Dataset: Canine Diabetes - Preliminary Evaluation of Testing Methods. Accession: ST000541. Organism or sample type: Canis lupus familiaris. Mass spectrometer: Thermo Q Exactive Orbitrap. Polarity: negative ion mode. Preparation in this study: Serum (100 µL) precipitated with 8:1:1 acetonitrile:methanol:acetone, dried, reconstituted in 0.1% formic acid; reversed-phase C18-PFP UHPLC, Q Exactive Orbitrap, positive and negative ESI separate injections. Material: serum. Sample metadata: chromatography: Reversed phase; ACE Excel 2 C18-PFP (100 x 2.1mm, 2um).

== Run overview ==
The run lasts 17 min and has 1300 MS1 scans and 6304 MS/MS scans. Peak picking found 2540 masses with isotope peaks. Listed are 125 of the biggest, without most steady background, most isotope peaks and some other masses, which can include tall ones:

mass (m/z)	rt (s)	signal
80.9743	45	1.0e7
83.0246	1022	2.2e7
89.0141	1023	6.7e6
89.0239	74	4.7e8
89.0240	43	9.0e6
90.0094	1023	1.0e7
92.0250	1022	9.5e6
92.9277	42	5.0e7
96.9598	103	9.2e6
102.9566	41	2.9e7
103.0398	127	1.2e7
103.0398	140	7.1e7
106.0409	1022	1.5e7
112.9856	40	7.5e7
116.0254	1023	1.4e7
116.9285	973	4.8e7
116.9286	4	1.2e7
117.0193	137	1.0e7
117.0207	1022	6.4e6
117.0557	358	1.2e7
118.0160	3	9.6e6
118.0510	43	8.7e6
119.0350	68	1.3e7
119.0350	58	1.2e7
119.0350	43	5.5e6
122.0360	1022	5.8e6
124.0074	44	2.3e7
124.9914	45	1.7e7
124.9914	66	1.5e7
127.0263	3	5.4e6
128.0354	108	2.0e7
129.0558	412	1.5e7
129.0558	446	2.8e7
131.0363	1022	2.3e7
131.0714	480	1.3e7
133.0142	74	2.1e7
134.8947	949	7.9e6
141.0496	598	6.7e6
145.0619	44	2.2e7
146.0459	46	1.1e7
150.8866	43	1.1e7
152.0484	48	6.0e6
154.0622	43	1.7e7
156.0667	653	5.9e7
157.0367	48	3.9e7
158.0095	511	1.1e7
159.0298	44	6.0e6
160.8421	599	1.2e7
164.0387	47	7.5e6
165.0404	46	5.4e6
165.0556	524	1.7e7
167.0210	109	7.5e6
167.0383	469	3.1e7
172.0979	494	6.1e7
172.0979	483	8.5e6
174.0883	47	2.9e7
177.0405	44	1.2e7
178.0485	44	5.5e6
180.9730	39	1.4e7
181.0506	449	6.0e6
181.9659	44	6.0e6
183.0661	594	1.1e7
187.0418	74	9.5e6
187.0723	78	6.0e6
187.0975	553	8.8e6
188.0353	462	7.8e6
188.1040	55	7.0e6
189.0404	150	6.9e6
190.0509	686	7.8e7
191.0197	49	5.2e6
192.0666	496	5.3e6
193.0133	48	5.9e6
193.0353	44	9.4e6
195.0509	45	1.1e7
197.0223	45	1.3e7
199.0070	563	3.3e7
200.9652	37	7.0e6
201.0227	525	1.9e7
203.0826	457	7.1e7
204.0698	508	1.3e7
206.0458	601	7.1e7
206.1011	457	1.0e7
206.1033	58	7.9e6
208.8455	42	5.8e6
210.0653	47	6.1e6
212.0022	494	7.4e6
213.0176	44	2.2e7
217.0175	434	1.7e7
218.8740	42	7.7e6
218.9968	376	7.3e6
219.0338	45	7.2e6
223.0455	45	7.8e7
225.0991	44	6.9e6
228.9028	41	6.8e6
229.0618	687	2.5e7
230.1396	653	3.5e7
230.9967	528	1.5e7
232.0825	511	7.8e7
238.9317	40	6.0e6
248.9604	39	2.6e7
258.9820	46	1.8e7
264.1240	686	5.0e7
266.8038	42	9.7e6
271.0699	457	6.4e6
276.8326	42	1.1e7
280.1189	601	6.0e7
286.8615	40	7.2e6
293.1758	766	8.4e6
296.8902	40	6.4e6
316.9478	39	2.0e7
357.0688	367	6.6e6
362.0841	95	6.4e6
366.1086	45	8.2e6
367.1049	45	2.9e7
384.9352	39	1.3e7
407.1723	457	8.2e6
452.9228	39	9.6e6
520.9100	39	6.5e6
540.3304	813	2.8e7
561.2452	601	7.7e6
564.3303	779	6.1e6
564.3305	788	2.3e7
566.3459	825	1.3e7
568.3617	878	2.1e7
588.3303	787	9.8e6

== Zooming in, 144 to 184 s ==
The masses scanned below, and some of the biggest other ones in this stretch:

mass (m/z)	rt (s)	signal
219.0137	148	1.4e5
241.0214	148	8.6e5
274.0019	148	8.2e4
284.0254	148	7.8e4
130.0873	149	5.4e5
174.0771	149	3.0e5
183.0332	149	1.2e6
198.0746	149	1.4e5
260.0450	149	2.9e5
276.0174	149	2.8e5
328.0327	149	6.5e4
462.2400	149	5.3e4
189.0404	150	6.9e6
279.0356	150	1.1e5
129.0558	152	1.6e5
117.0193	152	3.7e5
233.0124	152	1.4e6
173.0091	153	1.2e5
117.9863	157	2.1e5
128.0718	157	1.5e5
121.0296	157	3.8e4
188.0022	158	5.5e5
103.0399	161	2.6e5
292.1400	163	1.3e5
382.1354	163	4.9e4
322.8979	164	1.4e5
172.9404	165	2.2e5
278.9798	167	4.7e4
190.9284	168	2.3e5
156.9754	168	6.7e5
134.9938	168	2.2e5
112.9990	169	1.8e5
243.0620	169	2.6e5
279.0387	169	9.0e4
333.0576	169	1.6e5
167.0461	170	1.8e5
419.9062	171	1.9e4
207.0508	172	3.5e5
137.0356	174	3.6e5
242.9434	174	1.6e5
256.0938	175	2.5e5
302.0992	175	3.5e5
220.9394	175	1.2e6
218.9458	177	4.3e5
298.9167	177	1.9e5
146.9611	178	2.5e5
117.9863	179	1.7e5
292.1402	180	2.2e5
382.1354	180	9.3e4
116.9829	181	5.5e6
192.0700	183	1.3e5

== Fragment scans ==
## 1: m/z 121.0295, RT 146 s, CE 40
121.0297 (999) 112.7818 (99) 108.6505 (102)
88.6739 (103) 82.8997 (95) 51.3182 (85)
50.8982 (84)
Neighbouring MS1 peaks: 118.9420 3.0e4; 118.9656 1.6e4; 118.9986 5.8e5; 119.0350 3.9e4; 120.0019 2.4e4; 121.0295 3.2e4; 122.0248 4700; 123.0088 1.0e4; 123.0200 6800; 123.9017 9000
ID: Tentative composition C7H5O2-. A better scan would help confirm this.

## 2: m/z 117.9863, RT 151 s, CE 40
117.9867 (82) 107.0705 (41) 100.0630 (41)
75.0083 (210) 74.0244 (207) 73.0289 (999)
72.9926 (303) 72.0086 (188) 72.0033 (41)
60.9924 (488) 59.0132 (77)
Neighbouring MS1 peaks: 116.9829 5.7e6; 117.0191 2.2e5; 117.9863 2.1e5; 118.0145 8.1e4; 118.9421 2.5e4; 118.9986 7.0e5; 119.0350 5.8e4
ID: The ion is C3HO5-. The selected precursor is its M+1 isotope peak.

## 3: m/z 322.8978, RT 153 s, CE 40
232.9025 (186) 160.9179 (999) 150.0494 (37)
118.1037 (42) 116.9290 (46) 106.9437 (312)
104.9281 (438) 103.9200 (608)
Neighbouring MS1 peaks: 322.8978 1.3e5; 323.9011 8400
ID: Reads as inorganic or metal-containing ion. (p = 0.80)

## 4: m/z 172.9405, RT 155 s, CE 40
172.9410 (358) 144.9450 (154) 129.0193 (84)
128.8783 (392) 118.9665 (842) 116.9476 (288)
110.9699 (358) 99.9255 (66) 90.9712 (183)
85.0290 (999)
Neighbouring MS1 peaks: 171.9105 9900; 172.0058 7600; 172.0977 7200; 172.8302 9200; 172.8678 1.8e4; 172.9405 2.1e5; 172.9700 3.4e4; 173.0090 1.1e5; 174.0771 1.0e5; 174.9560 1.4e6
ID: Reads as inorganic or metal-containing ion. (p = 0.80)

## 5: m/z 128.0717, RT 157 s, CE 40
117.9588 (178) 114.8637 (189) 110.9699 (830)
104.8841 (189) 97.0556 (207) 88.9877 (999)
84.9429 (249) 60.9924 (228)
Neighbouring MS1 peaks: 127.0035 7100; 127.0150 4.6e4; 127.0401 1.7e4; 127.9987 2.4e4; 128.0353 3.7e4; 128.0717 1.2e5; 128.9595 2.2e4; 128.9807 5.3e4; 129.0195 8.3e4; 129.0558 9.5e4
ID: Tentative composition C6H10NO2-. Much of the strong signal is not assigned to this ion.

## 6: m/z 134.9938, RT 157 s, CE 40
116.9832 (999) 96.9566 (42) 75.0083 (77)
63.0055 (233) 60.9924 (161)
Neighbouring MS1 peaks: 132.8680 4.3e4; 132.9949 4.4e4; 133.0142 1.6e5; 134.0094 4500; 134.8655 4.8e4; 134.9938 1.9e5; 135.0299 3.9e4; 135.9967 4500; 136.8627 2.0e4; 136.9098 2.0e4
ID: Tentative composition C3H3O6-. (p = 0.51).
Peak formulas, by exact mass: 60.9924 CHO3- loss of C2H2O3; 116.9832 C3HO5- loss of H2O

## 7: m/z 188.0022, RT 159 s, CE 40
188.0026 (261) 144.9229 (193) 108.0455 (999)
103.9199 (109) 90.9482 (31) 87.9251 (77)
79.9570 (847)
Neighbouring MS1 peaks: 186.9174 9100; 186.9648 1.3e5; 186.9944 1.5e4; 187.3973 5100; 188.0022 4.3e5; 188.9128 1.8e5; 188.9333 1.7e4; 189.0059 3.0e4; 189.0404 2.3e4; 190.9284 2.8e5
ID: C6H6NO4S-; most likely C6H7NO4S as [M-H]-. No structure assigned. (p = 1.00).
Peak formulas, by exact mass: 108.0455 C6H6NO- loss of SO3; 188.0026 precursor
Ranked candidates for C6H7NO4S [M-H]-: (3-aminophenyl) hydrogen sulfate, Nc1cccc(OS(=O)(=O)O)c1, p=0.04; 4-aminophenyl hydrogen sulfate, Nc1ccc(OS(=O)(=O)O)cc1, p=0.04; 2-Aminophenyl sulfate, Nc1ccccc1OS(=O)(=O)O, p=0.04; other, p=0.88

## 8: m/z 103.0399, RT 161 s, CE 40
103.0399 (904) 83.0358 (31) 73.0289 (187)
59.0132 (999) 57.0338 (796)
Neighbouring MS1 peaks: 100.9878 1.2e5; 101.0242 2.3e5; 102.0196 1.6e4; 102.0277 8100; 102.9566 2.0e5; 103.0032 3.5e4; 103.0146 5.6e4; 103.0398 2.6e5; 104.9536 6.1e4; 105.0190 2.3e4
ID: The ion is C4H7O3-. (p = 1.00). Likely class: Organooxygen compounds.
Peak formulas, by exact mass: 57.0338 C3H5O- loss of CH2O2; 59.0132 C2H3O2- loss of C2H4O; 73.0289 C3H5O2- loss of CH2O; 103.0399 precursor

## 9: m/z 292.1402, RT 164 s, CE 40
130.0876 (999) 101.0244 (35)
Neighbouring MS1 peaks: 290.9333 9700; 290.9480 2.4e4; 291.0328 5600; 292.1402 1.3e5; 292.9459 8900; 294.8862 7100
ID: C12H22NO7-; most likely C12H23NO7 as [M-H]-. No structure assigned. (p = 0.85).
Peak formulas, by exact mass: 130.0876 C6H12NO2-

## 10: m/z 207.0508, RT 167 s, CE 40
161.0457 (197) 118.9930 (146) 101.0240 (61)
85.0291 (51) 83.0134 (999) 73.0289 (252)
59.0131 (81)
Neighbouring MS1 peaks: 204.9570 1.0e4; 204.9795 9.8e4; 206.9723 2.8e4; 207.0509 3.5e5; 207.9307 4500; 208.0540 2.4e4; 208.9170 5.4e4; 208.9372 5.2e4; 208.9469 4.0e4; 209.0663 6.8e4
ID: The ion is C7H11O7-. (p = 1.00).
Peak formulas, by exact mass: 59.0131 C2H3O2-; 73.0289 C3H5O2-; 83.0134 C4H3O2-; 85.0291 C4H5O2-; 101.0240 C4H5O3-; 161.0457 C6H9O5- loss of CH2O2

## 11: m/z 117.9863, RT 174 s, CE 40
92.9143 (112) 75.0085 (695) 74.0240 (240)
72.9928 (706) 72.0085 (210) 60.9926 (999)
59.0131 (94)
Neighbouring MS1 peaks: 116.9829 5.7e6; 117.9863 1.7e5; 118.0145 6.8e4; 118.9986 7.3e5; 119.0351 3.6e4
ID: C3HO5-; most likely C3H2O5 as [M-H]-. No structure assigned. (p = 0.73) Likely class: Carboxylic acids and derivatives. The selected precursor is its M+1 isotope peak.

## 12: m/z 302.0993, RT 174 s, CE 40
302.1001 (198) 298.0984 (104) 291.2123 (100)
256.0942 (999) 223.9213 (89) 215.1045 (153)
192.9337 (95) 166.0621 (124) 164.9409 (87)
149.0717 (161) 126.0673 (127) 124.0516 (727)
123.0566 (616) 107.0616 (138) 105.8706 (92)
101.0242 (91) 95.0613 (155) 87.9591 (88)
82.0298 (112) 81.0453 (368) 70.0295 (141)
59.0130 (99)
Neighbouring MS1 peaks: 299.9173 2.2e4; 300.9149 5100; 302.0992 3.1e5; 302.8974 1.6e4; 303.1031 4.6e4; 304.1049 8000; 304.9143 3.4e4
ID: The ion is C11H16N3O7-. (p = 1.00). Likely class: Pyrimidine nucleosides.
Peak formulas, by exact mass: 59.0130 C2H3O2-; 70.0295 C3H4NO-; 81.0453 C4H5N2-; 82.0298 C4H4NO-; 95.0613 C5H7N2-; 101.0242 C4H5O3-; 107.0616 C6H7N2-; 123.0566 C6H7N2O-; 124.0516 C5H6N3O-; 126.0673 C5H8N3O-; 149.0717 C8H9N2O-; 166.0621 C7H8N3O2-; 215.1045 C9H15N2O4- loss of C2HNO3; 256.0942 C10H14N3O5- loss of CH2O2; 302.1001 precursor

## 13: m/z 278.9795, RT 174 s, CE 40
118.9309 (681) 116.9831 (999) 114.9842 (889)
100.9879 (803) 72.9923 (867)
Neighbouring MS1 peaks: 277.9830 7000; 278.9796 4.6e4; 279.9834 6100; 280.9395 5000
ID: Reads as inorganic or metal-containing ion. (p = 0.80)

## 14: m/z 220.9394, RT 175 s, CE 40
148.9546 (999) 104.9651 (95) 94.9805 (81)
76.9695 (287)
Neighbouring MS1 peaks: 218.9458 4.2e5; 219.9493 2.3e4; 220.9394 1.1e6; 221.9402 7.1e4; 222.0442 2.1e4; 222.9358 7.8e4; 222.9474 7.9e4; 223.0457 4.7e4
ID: Reads as inorganic or metal-containing ion. (p = 0.80)

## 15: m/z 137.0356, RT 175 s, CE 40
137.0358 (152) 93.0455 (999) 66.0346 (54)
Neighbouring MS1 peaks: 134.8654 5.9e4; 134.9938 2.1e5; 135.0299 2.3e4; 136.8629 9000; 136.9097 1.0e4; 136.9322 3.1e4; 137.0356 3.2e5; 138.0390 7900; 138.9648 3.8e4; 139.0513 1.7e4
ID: C6H5N2O2-; most likely C6H6N2O2 as [M-H]-. No structure assigned. (p = 0.98).
Peak formulas, by exact mass: 66.0346 C4H4N- loss of C2HNO2; 93.0455 C5H5N2- loss of CO2; 137.0358 precursor
Ranked candidates for C6H6N2O2 [M-H]-: Urocanic acid, O=C(O)C=Cc1cnc[nH]1, p=0.24; 2-aminonicotinic acid, Nc1ncccc1C(=O)O, p=0.06; 2-(2H-pyrimidin-5-ylidene)acetic acid, O=C(O)C=C1C=NCN=C1, p=0.05; 1H-1,4-diazepine-2-carboxylic acid, O=C(O)C1=CN=CC=CN1, p=0.04; other, p=0.61

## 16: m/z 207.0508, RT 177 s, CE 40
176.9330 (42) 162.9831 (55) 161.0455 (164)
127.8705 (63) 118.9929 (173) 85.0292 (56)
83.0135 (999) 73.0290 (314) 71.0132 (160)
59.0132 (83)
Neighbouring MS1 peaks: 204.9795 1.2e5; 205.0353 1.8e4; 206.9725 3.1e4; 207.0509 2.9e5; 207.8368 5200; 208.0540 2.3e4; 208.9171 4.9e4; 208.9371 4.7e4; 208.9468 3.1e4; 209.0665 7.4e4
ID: The ion is C7H11O7-. (p = 1.00).
Peak formulas, by exact mass: 59.0132 C2H3O2-; 71.0132 C3H3O2-; 73.0290 C3H5O2-; 83.0135 C4H3O2-; 85.0292 C4H5O2-; 161.0455 C6H9O5- loss of CH2O2

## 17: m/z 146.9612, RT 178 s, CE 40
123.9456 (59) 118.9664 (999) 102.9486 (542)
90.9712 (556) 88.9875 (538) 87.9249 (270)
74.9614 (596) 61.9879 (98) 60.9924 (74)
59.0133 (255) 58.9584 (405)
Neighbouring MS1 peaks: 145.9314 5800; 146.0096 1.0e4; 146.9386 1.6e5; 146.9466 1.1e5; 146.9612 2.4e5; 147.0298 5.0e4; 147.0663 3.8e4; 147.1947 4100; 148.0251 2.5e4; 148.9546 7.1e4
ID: Reads as inorganic or metal-containing ion. (p = 0.80) The spectrum may be mixed.

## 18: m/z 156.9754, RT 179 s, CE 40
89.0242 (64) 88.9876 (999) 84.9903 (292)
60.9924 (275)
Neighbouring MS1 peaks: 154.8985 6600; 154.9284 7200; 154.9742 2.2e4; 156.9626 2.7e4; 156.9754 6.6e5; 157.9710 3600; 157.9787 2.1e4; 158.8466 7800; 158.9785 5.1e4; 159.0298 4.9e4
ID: Reads as magnesium adduct ion (MgC5H2O3Na-). (p = 0.51)

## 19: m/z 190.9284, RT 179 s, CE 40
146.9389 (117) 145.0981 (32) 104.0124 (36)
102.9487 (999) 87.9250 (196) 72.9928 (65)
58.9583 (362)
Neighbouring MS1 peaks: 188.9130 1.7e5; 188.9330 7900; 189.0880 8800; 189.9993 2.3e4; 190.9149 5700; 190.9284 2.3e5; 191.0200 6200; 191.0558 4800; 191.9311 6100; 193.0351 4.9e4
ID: Reads as inorganic or metal-containing ion. (p = 0.80)

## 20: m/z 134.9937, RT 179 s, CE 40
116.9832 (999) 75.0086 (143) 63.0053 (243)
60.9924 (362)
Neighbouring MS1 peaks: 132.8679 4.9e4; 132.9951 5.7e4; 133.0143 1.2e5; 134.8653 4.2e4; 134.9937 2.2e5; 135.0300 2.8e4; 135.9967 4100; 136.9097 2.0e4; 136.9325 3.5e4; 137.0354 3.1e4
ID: Tentative composition C3H3O6-. (p = 0.51).
Peak formulas, by exact mass: 60.9924 CHO3- loss of C2H2O3; 116.9832 C3HO5- loss of H2O

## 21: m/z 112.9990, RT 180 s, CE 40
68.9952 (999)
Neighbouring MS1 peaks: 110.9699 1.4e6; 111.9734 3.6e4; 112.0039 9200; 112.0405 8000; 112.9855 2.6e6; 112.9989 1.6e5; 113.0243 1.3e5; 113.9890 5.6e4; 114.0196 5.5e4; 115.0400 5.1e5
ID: The ion is C3HN2O3-. Much of the strong signal is not assigned to this ion. The spectrum may be mixed.

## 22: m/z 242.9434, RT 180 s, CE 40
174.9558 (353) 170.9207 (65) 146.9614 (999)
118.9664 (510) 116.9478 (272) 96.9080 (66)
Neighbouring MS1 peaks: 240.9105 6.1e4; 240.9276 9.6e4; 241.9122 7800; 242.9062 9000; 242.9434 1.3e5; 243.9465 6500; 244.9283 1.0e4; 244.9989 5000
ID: Reads as inorganic or metal-containing ion. (p = 0.80)

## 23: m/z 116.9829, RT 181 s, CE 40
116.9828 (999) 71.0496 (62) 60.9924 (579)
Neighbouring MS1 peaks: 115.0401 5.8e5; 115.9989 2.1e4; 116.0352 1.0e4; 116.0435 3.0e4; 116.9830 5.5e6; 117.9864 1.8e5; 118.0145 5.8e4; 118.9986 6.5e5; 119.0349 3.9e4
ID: The ion is C3HO5-. (p = 1.00).
Peak formulas, by exact mass: 60.9924 CHO3- loss of C2O2; 116.9828 precursor

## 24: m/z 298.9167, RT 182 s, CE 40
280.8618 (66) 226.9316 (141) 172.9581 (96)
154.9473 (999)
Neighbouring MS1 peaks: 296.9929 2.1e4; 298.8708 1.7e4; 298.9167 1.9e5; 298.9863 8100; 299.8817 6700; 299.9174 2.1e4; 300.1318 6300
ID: Reads as inorganic or metal-containing ion. (p = 0.80)

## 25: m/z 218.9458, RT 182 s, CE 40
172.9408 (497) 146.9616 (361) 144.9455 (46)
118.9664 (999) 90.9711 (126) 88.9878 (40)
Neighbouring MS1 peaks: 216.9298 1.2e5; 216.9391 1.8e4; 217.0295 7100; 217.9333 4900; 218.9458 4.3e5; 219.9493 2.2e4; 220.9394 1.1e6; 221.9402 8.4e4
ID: Reads as inorganic or metal-containing ion. (p = 0.80)

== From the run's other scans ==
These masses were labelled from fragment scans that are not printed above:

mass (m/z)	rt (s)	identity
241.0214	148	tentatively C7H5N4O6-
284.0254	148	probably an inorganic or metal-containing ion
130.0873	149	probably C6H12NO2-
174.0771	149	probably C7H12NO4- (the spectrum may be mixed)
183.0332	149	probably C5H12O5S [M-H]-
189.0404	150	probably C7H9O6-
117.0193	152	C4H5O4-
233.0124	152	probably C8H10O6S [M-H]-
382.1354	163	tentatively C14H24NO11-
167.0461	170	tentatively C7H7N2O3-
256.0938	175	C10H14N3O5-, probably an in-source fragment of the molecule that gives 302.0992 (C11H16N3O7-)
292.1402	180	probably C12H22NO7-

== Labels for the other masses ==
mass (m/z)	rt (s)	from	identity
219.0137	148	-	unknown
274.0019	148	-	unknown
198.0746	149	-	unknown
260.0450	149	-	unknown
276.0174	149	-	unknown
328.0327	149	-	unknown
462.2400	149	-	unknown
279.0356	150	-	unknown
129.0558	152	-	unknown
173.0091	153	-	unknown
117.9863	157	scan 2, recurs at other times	perhaps an isotope peak of C3HO5- (perhaps background, or a peak's tail)
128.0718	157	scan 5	tentatively C6H10NO2- (the spectrum may be mixed)
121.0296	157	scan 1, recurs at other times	tentatively C7H5O2- (perhaps background, or a peak's tail)
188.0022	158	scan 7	probably C6H7NO4S [M-H]-
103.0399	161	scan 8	C4H7O3-
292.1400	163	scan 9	probably C12H23NO7 [M-H]-
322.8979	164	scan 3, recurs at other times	probably an inorganic or metal-containing ion (perhaps background, or a peak's tail)
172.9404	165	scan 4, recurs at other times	probably an inorganic or metal-containing ion (perhaps background, or a peak's tail)
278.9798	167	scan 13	probably an inorganic or metal-containing ion
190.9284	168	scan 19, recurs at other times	probably an inorganic or metal-containing ion (perhaps background, or a peak's tail)
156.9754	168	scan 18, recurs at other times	probably a magnesium adduct ion (perhaps background, or a peak's tail)
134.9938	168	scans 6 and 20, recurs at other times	tentatively C3H3O6- (perhaps background, or a peak's tail)
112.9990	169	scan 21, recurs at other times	probably C3HN2O3- (the spectrum may be mixed) (perhaps background, or a peak's tail)
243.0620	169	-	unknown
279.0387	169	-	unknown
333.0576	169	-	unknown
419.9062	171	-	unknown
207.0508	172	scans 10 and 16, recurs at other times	C7H11O7- (perhaps background, or a peak's tail)
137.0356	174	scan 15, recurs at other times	probably C6H6N2O2 [M-H]- (perhaps background, or a peak's tail)
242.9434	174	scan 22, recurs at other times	probably an inorganic or metal-containing ion (perhaps background, or a peak's tail)
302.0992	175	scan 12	C11H16N3O7-
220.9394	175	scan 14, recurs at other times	probably an inorganic or metal-containing ion (perhaps background, or a peak's tail)
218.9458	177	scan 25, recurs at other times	probably an inorganic or metal-containing ion (perhaps background, or a peak's tail)
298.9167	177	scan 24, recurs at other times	probably an inorganic or metal-containing ion (perhaps background, or a peak's tail)
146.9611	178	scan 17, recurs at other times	probably an inorganic or metal-containing ion (perhaps background, or a peak's tail)
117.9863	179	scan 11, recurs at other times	perhaps an isotope peak of C3HO5- (perhaps background, or a peak's tail)
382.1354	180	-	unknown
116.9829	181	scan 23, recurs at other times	C3HO5- (perhaps background, or a peak's tail)
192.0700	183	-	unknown